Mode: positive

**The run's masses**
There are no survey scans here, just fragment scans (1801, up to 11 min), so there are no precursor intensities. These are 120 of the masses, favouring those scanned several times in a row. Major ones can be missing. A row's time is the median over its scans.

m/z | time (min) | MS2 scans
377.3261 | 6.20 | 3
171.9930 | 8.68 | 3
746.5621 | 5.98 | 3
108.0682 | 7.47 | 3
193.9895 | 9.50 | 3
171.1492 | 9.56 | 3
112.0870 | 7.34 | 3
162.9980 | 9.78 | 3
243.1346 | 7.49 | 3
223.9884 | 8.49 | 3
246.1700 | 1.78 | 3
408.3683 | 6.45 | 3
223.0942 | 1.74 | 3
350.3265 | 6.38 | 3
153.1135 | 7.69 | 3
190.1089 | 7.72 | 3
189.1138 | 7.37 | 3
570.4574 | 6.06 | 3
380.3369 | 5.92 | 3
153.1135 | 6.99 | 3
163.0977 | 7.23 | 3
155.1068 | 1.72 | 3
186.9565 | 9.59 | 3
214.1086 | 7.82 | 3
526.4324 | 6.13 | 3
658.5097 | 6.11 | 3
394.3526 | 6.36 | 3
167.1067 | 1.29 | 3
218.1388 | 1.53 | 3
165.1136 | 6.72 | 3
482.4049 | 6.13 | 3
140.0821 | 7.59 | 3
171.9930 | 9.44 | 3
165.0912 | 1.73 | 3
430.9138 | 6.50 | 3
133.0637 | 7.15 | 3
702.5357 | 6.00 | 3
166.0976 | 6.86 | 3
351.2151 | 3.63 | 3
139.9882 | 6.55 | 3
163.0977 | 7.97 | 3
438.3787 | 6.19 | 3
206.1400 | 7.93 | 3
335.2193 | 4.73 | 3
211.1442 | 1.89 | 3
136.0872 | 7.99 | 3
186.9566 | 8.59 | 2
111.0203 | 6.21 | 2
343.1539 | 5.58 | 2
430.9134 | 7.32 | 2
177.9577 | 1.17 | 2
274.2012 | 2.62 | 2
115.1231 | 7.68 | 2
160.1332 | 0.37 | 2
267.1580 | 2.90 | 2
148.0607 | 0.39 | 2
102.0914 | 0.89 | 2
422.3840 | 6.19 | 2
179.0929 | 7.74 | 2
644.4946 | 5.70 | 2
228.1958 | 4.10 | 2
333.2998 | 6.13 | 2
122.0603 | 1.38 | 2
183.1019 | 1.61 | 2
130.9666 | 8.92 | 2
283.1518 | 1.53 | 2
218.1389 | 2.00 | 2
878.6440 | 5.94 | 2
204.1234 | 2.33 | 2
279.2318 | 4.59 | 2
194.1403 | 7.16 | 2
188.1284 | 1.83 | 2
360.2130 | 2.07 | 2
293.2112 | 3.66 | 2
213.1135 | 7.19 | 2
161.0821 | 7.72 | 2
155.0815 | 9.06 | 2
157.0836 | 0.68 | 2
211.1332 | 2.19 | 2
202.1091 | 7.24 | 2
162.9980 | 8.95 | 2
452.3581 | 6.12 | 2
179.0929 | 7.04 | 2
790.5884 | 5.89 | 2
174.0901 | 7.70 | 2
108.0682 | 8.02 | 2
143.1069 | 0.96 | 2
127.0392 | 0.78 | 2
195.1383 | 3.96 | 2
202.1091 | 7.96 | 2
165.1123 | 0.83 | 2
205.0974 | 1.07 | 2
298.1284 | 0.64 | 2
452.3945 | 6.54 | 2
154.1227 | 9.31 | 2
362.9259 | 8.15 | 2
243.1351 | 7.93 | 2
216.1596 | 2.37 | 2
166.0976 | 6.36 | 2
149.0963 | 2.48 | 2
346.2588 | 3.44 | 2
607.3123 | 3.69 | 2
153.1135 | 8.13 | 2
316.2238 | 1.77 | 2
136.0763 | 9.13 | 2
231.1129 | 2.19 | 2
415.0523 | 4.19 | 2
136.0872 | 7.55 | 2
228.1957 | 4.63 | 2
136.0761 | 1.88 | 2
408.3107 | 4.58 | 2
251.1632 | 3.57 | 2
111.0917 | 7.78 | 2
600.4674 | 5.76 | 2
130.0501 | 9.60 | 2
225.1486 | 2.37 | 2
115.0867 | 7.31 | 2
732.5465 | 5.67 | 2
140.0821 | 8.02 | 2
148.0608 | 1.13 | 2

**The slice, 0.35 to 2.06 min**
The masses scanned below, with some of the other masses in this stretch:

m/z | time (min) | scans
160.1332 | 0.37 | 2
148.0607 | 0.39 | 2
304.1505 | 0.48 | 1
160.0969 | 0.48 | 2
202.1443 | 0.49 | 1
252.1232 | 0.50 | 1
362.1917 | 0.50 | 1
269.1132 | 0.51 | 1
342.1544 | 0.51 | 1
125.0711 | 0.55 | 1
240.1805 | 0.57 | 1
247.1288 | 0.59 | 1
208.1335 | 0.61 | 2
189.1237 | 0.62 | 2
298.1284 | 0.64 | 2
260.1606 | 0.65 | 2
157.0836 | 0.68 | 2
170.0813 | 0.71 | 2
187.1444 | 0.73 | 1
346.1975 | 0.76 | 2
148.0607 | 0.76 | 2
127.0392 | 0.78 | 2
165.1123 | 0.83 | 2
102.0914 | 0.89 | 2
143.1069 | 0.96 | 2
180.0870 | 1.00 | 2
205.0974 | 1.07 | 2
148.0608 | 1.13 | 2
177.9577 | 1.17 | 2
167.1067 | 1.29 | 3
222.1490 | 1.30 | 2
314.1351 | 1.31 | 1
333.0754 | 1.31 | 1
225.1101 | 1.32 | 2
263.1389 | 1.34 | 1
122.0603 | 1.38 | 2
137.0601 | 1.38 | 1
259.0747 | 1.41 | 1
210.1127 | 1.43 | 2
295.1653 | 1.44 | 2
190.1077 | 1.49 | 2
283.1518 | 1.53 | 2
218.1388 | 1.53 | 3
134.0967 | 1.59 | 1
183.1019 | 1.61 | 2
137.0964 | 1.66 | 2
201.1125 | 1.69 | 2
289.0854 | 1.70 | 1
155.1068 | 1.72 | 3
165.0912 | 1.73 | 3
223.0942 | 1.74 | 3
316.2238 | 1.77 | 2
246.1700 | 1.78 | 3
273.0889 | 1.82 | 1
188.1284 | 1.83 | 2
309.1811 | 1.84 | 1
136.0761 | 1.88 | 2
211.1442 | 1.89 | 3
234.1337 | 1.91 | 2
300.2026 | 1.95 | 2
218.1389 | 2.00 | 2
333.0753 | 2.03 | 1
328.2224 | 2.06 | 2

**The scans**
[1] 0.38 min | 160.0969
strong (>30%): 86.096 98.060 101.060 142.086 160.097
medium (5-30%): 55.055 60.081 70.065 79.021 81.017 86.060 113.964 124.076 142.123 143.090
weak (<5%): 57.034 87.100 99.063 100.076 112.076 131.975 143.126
Likely formula C7H13NO3 ([M+H]+, ion C7H14NO3+). Class: Pyrrolidines.
Assigned peaks: 160.097 C7H14NO3+ (precursor); 142.086 C7H12NO2+ (H2O lost); 124.076 C7H10NO+ (2 H2O lost); 101.060 C5H9O2+ (C2H5NO lost); 98.060 C5H8NO+ (C2H6O2 lost); 86.096 C5H12N+ (C2H2O3 lost); 86.060 C4H8NO+ (C3H6O2 lost); 70.065 C4H8N+ (C3H6O3 lost); 60.081 C3H10N+; 55.055 C4H7+
Ranked candidates for C7H13NO3 [M+H]+: 1-(2,3-dihydroxypropyl)pyrrolidin-2-one, O=C1CCCN1CC(O)CO (in silico) 0.19; something else 0.81

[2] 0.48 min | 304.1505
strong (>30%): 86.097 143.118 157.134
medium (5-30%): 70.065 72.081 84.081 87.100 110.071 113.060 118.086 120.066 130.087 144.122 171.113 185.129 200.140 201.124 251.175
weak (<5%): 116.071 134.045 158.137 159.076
Likely formula C12H21N3O6 ([M+H]+, ion C12H22N3O6+).
Assigned peaks: 201.124 C9H17N2O3+; 200.140 C9H18N3O2+; 185.129 C9H17N2O2+; 171.113 C8H15N2O2+; 159.076 C6H11N2O3+; 157.134 C8H17N2O+; 143.118 C7H15N2O+; 134.045 C4H8NO4+; 130.087 C6H12NO2+; 120.066 C4H10NO3+; 118.086 C5H12NO2+; 116.071 C5H10NO2+; 113.060 C6H9O2+; 110.071 C5H8N3+; 86.097 C5H12N+; 84.081 C5H10N+; 72.081 C4H10N+; 70.065 C4H8N+
Ranked candidates for C12H21N3O6 [M+H]+: Gly-Ile-Asp, CCC(C)C(NC(=O)CN)C(=O)NC(CC(=O)O)C(=O)O 0.10; Gly-Leu-Asp, CC(C)CC(NC(=O)CN)C(=O)NC(CC(=O)O)C(=O)O 0.06; something else 0.84

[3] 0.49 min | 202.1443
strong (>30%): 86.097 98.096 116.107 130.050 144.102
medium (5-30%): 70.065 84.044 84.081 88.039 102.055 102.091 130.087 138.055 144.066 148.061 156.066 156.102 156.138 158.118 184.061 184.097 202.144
Likely formula C10H19NO3 ([M+H]+, ion C10H20NO3+). Class: Carboxylic acids and derivatives.
Assigned peaks: 202.144 C10H20NO3+ (precursor); 158.118 C8H16NO2+ (C2H4O lost); 156.138 C9H18NO+ (CH2O2 lost); 156.102 C8H14NO2+ (C2H6O lost); 144.102 C7H14NO2+ (C3H6O lost); 144.066 C6H10NO3+ (C4H10 lost); 130.087 C6H12NO2+ (C4H8O lost); 130.050 C5H8NO3+ (C5H12 lost); 116.107 C6H14NO+ (C4H6O2 lost); 102.091 C5H12NO+; 102.055 C4H8NO2+; 98.096 C6H12N+; 88.039 C3H6NO2+; 86.097 C5H12N+; 84.081 C5H10N+; 84.044 C4H6NO+; 70.065 C4H8N+
Ranked candidates for C10H19NO3 [M+H]+: CCC(C)C(NCCC(C)=O)C(=O)O (in silico) 0.05; CC(=O)CC(C)NC(C(=O)O)C(C)C 0.05; CC(=O)CCNC(CC(C)C)C(=O)O (in silico) 0.04; something else 0.86

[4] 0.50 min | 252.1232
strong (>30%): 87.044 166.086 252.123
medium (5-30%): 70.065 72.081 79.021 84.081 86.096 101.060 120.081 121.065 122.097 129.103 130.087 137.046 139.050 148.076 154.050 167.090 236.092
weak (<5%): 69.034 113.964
The ion is C13H18NO4+.
Assigned peaks: 252.123 C13H18NO4+ (precursor); 236.092 C12H14NO4+ (CH4 lost); 166.086 C9H12NO2+ (C4H6O2 lost); 154.050 C7H8NO3+ (C6H10O lost); 148.076 C9H10NO+; 130.087 C6H12NO2+; 122.097 C8H12N+; 121.065 C8H9O+; 120.081 C8H10N+; 101.060 C5H9O2+; 87.044 C4H7O2+; 86.096 C5H12N+; 84.081 C5H10N+; 72.081 C4H10N+; 70.065 C4H8N+; 69.034 C4H5O+

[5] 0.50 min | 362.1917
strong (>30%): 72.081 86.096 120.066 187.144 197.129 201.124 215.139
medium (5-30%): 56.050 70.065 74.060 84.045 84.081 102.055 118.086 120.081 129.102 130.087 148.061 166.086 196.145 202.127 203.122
Likely formula C15H27N3O7 ([M+H]+, ion C15H28N3O7+). Class: Polypeptides.
Assigned peaks: 215.139 C10H19N2O3+; 201.124 C9H17N2O3+; 197.129 C10H17N2O2+; 196.145 C10H18N3O+; 187.144 C9H19N2O2+; 166.086 C9H12NO2+; 148.061 C5H10NO4+; 130.087 C6H12NO2+; 129.102 C6H13N2O+; 120.081 C8H10N+; 120.066 C4H10NO3+; 118.086 C5H12NO2+; 102.055 C4H8NO2+; 86.096 C5H12N+; 84.081 C5H10N+; 84.045 C4H6NO+; 74.060 C3H8NO+; 72.081 C4H10N+; 70.065 C4H8N+; 56.050 C3H6N+
Ranked candidates for C15H27N3O7 [M+H]+: Leu-Thr-Glu, CC(C)CC(N)C(=O)NC(C(=O)NC(CCC(=O)O)C(=O)O)C(C)O 0.12; Ile-Thr-Glu, CCC(C)C(N)C(=O)NC(C(=O)NC(CCC(=O)O)C(=O)O)C(C)O 0.09; something else 0.79

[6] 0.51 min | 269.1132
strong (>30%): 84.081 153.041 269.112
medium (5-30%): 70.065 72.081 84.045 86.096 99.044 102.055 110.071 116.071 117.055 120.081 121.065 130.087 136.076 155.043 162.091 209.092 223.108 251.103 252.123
Likely formula C12H16N2O5 ([M+H]+, ion C12H17N2O5+). Class: Carboxylic acids and derivatives.
Assigned peaks: 269.112 C12H17N2O5+ (precursor); 251.103 C12H15N2O4+ (H2O lost); 223.108 C11H15N2O3+ (CH2O2 lost); 209.092 C10H13N2O3+ (C2H4O2 lost); 162.091 C10H12NO+; 136.076 C8H10NO+; 130.087 C6H12NO2+; 121.065 C8H9O+; 120.081 C8H10N+; 117.055 C5H9O3+; 116.071 C5H10NO2+; 102.055 C4H8NO2+; 99.044 C5H7O2+; 86.096 C5H12N+; 84.081 C5H10N+; 84.045 C4H6NO+; 72.081 C4H10N+; 70.065 C4H8N+

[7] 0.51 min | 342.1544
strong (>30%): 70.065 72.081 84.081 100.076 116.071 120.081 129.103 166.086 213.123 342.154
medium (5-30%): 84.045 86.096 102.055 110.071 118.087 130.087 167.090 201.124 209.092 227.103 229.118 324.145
Ranked ion formulas (unconfirmed): C16H24NO7+ 0.87. Under C16H24NO7+: fragments: 324.145 C16H22NO6+, 166.086 C9H12NO2+, 130.087 C6H12NO2+, 120.081 C8H10N+, 118.087 C5H12NO2+, 116.071 C5H10NO2+, 102.055 C4H8NO2+, 100.076 C5H10NO+, 86.096 C5H12N+, 84.081 C5H10N+, 84.045 C4H6NO+, 72.081 C4H10N+, 70.065 C4H8N+. Neutral losses: H2O to 324.145.

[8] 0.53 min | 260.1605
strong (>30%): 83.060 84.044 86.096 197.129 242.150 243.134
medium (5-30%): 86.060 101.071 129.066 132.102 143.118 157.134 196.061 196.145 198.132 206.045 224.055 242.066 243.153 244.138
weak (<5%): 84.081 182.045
Likely formula C11H21N3O4 ([M+H]+, ion C11H22N3O4+).
Assigned peaks: 243.134 C11H19N2O4+ (NH3 lost); 242.150 C11H20N3O3+ (H2O lost); 197.129 C10H17N2O2+ (CH5NO2 lost); 196.145 C10H18N3O+ (CH2O2 + H2O lost); 157.134 C8H17N2O+; 143.118 C7H15N2O+; 132.102 C6H14NO2+; 129.066 C5H9N2O2+; 101.071 C4H9N2O+; 86.096 C5H12N+; 86.060 C4H8NO+; 84.081 C5H10N+; 84.044 C4H6NO+; 83.060 C4H7N2+
Ranked candidates for C11H21N3O4 [M+H]+: Gln-Ile, CCC(C)C(NC(=O)C(N)CCC(N)=O)C(=O)O 0.10; Gln-Leu, CC(C)CC(NC(=O)C(N)CCC(N)=O)C(=O)O 0.06; something else 0.84

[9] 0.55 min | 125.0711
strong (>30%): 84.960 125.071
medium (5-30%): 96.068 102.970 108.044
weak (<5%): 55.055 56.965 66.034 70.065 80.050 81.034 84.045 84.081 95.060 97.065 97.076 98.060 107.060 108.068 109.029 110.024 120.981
Likely formula C6H8N2O ([M+H]+, ion C6H9N2O+).

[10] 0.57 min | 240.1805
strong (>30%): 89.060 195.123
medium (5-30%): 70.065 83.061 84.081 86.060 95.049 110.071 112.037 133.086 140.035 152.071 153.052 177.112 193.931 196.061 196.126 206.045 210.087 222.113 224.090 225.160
Tentatively 3,6,9,12-Tetraoxatetradecan-1-ol, CCOCCOCCOCCOCCO (C10H22O5, [M+NH4]+). Class: Organooxygen compounds. A better scan would help confirm this.
Assigned peaks: 195.123 C8H19O5+ (C2H7N lost); 177.112 C8H17O4+; 95.049 C6H7O+; 89.060 C4H9O2+
Ranked candidates for C10H22O5 [M+NH4]+: 3,6,9,12-Tetraoxatetradecan-1-ol, CCOCCOCCOCCOCCO 0.55; something else 0.45

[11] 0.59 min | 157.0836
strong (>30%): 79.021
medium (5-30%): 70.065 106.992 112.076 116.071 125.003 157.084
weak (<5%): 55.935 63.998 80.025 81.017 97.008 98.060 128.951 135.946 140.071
Low-mass fragments fit 116.071 C5H10NO2+, 112.076 C6H10NO+.

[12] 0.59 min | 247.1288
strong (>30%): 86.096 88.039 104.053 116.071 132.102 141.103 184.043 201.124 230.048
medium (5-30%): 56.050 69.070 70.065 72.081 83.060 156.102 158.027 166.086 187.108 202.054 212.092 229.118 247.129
Likely formula C10H18N2O5 ([M+H]+, ion C10H19N2O5+).
Assigned peaks: 247.129 C10H19N2O5+ (precursor); 229.118 C10H17N2O4+ (H2O lost); 212.092 C10H14NO4+ (H2O + NH3 lost); 201.124 C9H17N2O3+ (CH2O2 lost); 187.108 C8H15N2O3+ (C2H4O2 lost); 166.086 C9H12NO2+; 156.102 C8H14NO2+ (C2H5NO3 lost); 141.103 C7H13N2O+; 132.102 C6H14NO2+; 116.071 C5H10NO2+; 88.039 C3H6NO2+; 86.096 C5H12N+; 83.060 C4H7N2+; 72.081 C4H10N+; 70.065 C4H8N+; 69.070 C5H9+; 56.050 C3H6N+
Ranked candidates for C10H18N2O5 [M+H]+: Asp-Ile, CCC(C)C(NC(=O)C(N)CC(=O)O)C(=O)O 0.17; aspartylleucine, CC(C)CC(NC(=O)C(N)CC(=O)O)C(=O)O 0.07; something else 0.76

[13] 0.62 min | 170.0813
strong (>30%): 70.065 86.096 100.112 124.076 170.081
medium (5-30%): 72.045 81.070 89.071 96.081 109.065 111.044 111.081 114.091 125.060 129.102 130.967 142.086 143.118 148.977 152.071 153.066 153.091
Ranked ion formulas (unconfirmed): C8H12NO3+ 0.85. The first would be C8H11NO3 as [M+H]+. Under C8H12NO3+: assigned product ions: 152.071 C8H10NO2+, 142.086 C7H12NO2+, 125.060 C7H9O2+, 124.076 C7H10NO+, 114.091 C6H12NO+, 111.081 C7H11O+, 111.044 C6H7O2+, 109.065 C7H9O+, 96.081 C6H10N+, 86.096 C5H12N+, 81.070 C6H9+, 72.045 C3H6NO+, 70.065 C4H8N+. Neutral losses: H2O to 152.071, CO to 142.086, CH2O2 to 124.076, C2H2O3 to 96.081.

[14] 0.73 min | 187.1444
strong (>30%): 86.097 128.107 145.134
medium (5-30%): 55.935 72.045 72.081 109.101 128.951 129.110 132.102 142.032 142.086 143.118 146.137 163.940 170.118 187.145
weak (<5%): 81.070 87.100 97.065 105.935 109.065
The ion is C9H19N2O2+. Class: Carboxylic acids and derivatives.
Assigned peaks: 187.145 C9H19N2O2+ (precursor); 170.118 C9H16NO2+ (NH3 lost); 145.134 C7H17N2O+ (C2H2O lost); 143.118 C7H15N2O+ (C2H4O lost); 142.086 C7H12NO2+ (C2H7N lost); 132.102 C6H14NO2+ (C3H5N lost); 128.107 C7H14NO+ (C2H5NO lost); 109.101 C8H13+ (CH6N2O2 lost); 109.065 C7H9O+; 97.065 C6H9O+ (C3H10N2O lost); 86.097 C5H12N+; 81.070 C6H9+; 72.081 C4H10N+; 72.045 C3H6NO+

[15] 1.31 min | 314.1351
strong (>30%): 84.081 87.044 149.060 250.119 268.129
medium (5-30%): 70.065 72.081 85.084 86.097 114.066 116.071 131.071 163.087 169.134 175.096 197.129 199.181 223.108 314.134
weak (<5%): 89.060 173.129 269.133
Tentative composition C13H20N3O6+.
Assigned peaks: 314.134 C13H20N3O6+ (precursor); 268.129 C12H18N3O4+ (CH2O2 lost); 250.119 C12H16N3O3+ (CH2O2 + H2O lost); 223.108 C11H15N2O3+ (C2H5NO3 lost); 197.129 C10H17N2O2+; 175.096 C8H15O4+; 173.129 C8H17N2O2+; 169.134 C9H17N2O+; 163.087 C9H11N2O+; 149.060 C9H9O2+; 131.071 C6H11O3+; 116.071 C5H10NO2+; 114.066 C4H8N3O+; 87.044 C4H7O2+; 86.097 C5H12N+; 84.081 C5H10N+; 72.081 C4H10N+; 70.065 C4H8N+

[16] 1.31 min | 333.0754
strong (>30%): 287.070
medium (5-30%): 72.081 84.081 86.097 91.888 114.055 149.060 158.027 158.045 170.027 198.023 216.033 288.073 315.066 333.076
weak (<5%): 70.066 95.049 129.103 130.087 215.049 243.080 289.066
Likely formula C12H16N2O7S ([M+H]+, ion C12H17N2O7S+).
Assigned peaks: 333.076 C12H17N2O7S+ (precursor); 315.066 C12H15N2O6S+ (H2O lost); 287.070 C11H15N2O5S+ (CH2O2 lost); 216.033 C8H10NO4S+; 198.023 C8H8NO3S+; 170.027 C7H8NO2S+; 158.045 C6H8NO4+; 158.027 C6H8NO2S+; 149.060 C9H9O2+; 130.087 C6H12NO2+; 114.055 C5H8NO2+; 86.097 C5H12N+; 84.081 C5H10N+; 72.081 C4H10N+; 70.066 C4H8N+

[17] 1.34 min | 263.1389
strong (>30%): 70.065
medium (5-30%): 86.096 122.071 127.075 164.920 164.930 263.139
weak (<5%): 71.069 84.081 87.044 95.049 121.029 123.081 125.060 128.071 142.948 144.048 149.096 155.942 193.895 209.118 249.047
Likely formula C14H18N2O3 ([M+H]+, ion C14H19N2O3+).
Assigned peaks: 263.139 C14H19N2O3+ (precursor); 209.118 C12H17O3+ (C2H2N2 lost); 127.075 C7H11O2+; 86.096 C5H12N+; 70.065 C4H8N+
Ranked candidates for C14H18N2O3 [M+H]+: Prolylyphenylalanine, O=C(O)C(Cc1ccccc1)NC(=O)C1CCCN1 0.45; something else 0.55

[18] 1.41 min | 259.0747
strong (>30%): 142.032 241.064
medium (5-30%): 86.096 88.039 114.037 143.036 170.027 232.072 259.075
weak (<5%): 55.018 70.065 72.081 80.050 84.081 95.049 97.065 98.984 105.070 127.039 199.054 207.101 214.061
Likely formula C10H14N2O4S ([M+H]+, ion C10H15N2O4S+). Class: Carboxylic acids and derivatives.
Assigned peaks: 259.075 C10H15N2O4S+ (precursor); 241.064 C10H13N2O3S+ (H2O lost); 199.054 C8H11N2O2S+ (C2H4O2 lost); 170.027 C7H8NO2S+ (C3H7NO2 lost); 142.032 C6H8NOS+; 114.037 C5H8NS+; 95.049 C6H7O+; 88.039 C3H6NO2+; 86.096 C5H12N+; 84.081 C5H10N+; 80.050 C5H6N+; 72.081 C4H10N+

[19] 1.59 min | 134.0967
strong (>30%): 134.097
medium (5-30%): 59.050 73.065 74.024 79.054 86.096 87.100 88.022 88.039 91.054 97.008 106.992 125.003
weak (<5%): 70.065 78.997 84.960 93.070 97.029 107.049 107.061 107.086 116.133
Tentative composition C9H12N+. This spectrum alone may not be enough to confirm it. Much of the strong signal is not assigned to this ion.

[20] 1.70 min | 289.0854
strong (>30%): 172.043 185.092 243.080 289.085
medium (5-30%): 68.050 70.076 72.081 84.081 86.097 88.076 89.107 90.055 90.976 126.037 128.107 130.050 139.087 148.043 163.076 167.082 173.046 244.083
Likely formula C11H16N2O5S ([M+H]+, ion C11H17N2O5S+).
Assigned peaks: 289.085 C11H17N2O5S+ (precursor); 243.080 C10H15N2O3S+ (CH2O2 lost); 185.092 C8H13N2O3+; 172.043 C7H10NO2S+; 167.082 C8H11N2O2+; 163.076 C10H11O2+; 148.043 C5H10NO2S+; 139.087 C7H11N2O+; 130.050 C5H8NO3+; 128.107 C7H14NO+; 126.037 C6H8NS+; 90.055 C3H8NO2+; 89.107 C4H13N2+; 88.076 C4H10NO+; 86.097 C5H12N+; 84.081 C5H10N+; 72.081 C4H10N+; 68.050 C4H6N+

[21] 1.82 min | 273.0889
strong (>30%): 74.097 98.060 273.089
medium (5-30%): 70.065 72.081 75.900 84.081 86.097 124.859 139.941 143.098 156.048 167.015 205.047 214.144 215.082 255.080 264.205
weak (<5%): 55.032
Neutral losses: H2O to 255.080. Low-mass fragments fit 98.060 C5H8NO+, 86.097 C5H12N+, 84.081 C5H10N+, 74.097 C4H12N+, 72.081 C4H10N+, 70.065 C4H8N+.

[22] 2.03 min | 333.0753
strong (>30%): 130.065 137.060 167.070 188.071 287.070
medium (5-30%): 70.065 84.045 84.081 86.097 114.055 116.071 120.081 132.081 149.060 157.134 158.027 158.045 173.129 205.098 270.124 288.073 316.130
Tentative composition C12H17N2O7S+.
Assigned peaks: 287.070 C11H15N2O5S+ (CH2O2 lost); 205.098 C11H13N2O2+; 188.071 C11H10NO2+; 167.070 C9H11O3+; 158.045 C6H8NO4+; 158.027 C6H8NO2S+; 149.060 C9H9O2+; 137.060 C8H9O2+; 132.081 C9H10N+; 130.065 C9H8N+; 120.081 C8H10N+; 116.071 C5H10NO2+; 114.055 C5H8NO2+; 86.097 C5H12N+; 84.081 C5H10N+; 84.045 C4H6NO+; 70.065 C4H8N+

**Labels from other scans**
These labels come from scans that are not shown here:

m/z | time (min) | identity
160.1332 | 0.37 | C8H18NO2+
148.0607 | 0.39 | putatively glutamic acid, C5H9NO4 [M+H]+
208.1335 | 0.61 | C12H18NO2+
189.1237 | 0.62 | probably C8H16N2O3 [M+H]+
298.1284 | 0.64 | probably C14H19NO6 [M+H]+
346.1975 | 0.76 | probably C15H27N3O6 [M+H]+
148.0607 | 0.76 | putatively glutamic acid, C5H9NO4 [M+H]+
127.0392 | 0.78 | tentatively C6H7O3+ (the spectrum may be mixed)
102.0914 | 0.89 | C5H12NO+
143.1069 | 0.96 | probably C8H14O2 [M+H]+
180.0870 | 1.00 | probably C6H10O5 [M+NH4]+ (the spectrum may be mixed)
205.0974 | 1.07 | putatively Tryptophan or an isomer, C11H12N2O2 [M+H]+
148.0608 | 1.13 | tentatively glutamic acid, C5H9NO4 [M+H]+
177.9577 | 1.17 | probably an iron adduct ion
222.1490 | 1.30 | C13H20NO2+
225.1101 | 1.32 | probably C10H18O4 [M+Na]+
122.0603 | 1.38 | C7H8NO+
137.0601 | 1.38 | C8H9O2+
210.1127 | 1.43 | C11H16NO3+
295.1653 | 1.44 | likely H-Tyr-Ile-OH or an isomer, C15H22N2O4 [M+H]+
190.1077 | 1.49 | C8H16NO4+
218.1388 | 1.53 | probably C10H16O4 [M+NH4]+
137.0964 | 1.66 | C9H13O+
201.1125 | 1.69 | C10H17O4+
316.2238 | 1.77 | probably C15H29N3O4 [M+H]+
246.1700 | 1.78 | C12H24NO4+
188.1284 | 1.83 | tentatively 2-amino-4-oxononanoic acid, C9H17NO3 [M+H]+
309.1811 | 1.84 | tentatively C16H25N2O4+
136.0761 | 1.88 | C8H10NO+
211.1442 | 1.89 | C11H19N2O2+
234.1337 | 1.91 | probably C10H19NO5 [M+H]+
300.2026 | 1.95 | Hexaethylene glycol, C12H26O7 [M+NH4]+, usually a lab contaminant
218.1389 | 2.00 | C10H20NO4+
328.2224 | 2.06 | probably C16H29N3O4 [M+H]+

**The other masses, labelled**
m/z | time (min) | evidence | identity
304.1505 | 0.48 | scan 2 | probably C12H21N3O6 [M+H]+
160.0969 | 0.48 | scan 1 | probably C7H13NO3 [M+H]+
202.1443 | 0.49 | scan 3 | probably C10H19NO3 [M+H]+
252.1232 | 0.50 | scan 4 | C13H18NO4+
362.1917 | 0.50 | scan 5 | probably C15H27N3O7 [M+H]+
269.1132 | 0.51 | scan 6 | probably C12H16N2O5 [M+H]+
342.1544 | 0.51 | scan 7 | unassigned
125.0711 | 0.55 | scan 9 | probably C6H8N2O [M+H]+
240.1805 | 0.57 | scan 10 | tentatively 3,6,9,12-Tetraoxatetradecan-1-ol, C10H22O5 [M+NH4]+, usually a lab contaminant
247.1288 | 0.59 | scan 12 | probably C10H18N2O5 [M+H]+
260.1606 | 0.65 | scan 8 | probably C11H21N3O4 [M+H]+
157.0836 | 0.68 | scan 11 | unassigned
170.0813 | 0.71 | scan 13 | unassigned
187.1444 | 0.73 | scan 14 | C9H19N2O2+
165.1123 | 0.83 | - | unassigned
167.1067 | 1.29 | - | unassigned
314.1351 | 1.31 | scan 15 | tentatively C13H20N3O6+
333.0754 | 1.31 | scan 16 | probably C12H16N2O7S [M+H]+
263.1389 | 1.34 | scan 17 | probably C14H18N2O3 [M+H]+
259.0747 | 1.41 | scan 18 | probably C10H14N2O4S [M+H]+
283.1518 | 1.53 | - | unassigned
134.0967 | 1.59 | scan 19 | tentatively C9H12N+ (the spectrum may be mixed)
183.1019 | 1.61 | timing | probably [M+H-H2O]+ of the molecule that gives 218.1388 (C10H16O4)
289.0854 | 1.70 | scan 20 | probably C11H16N2O5S [M+H]+
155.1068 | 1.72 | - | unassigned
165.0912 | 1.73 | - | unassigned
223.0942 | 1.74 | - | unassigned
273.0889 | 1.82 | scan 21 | unassigned
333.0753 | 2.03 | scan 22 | tentatively C12H17N2O7S+

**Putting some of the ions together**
- At 1.53 min, 2 masses probably come from one molecule, C10H16O4: 218.1388 [M+NH4]+ and 183.1019 [M+H-H2O]+.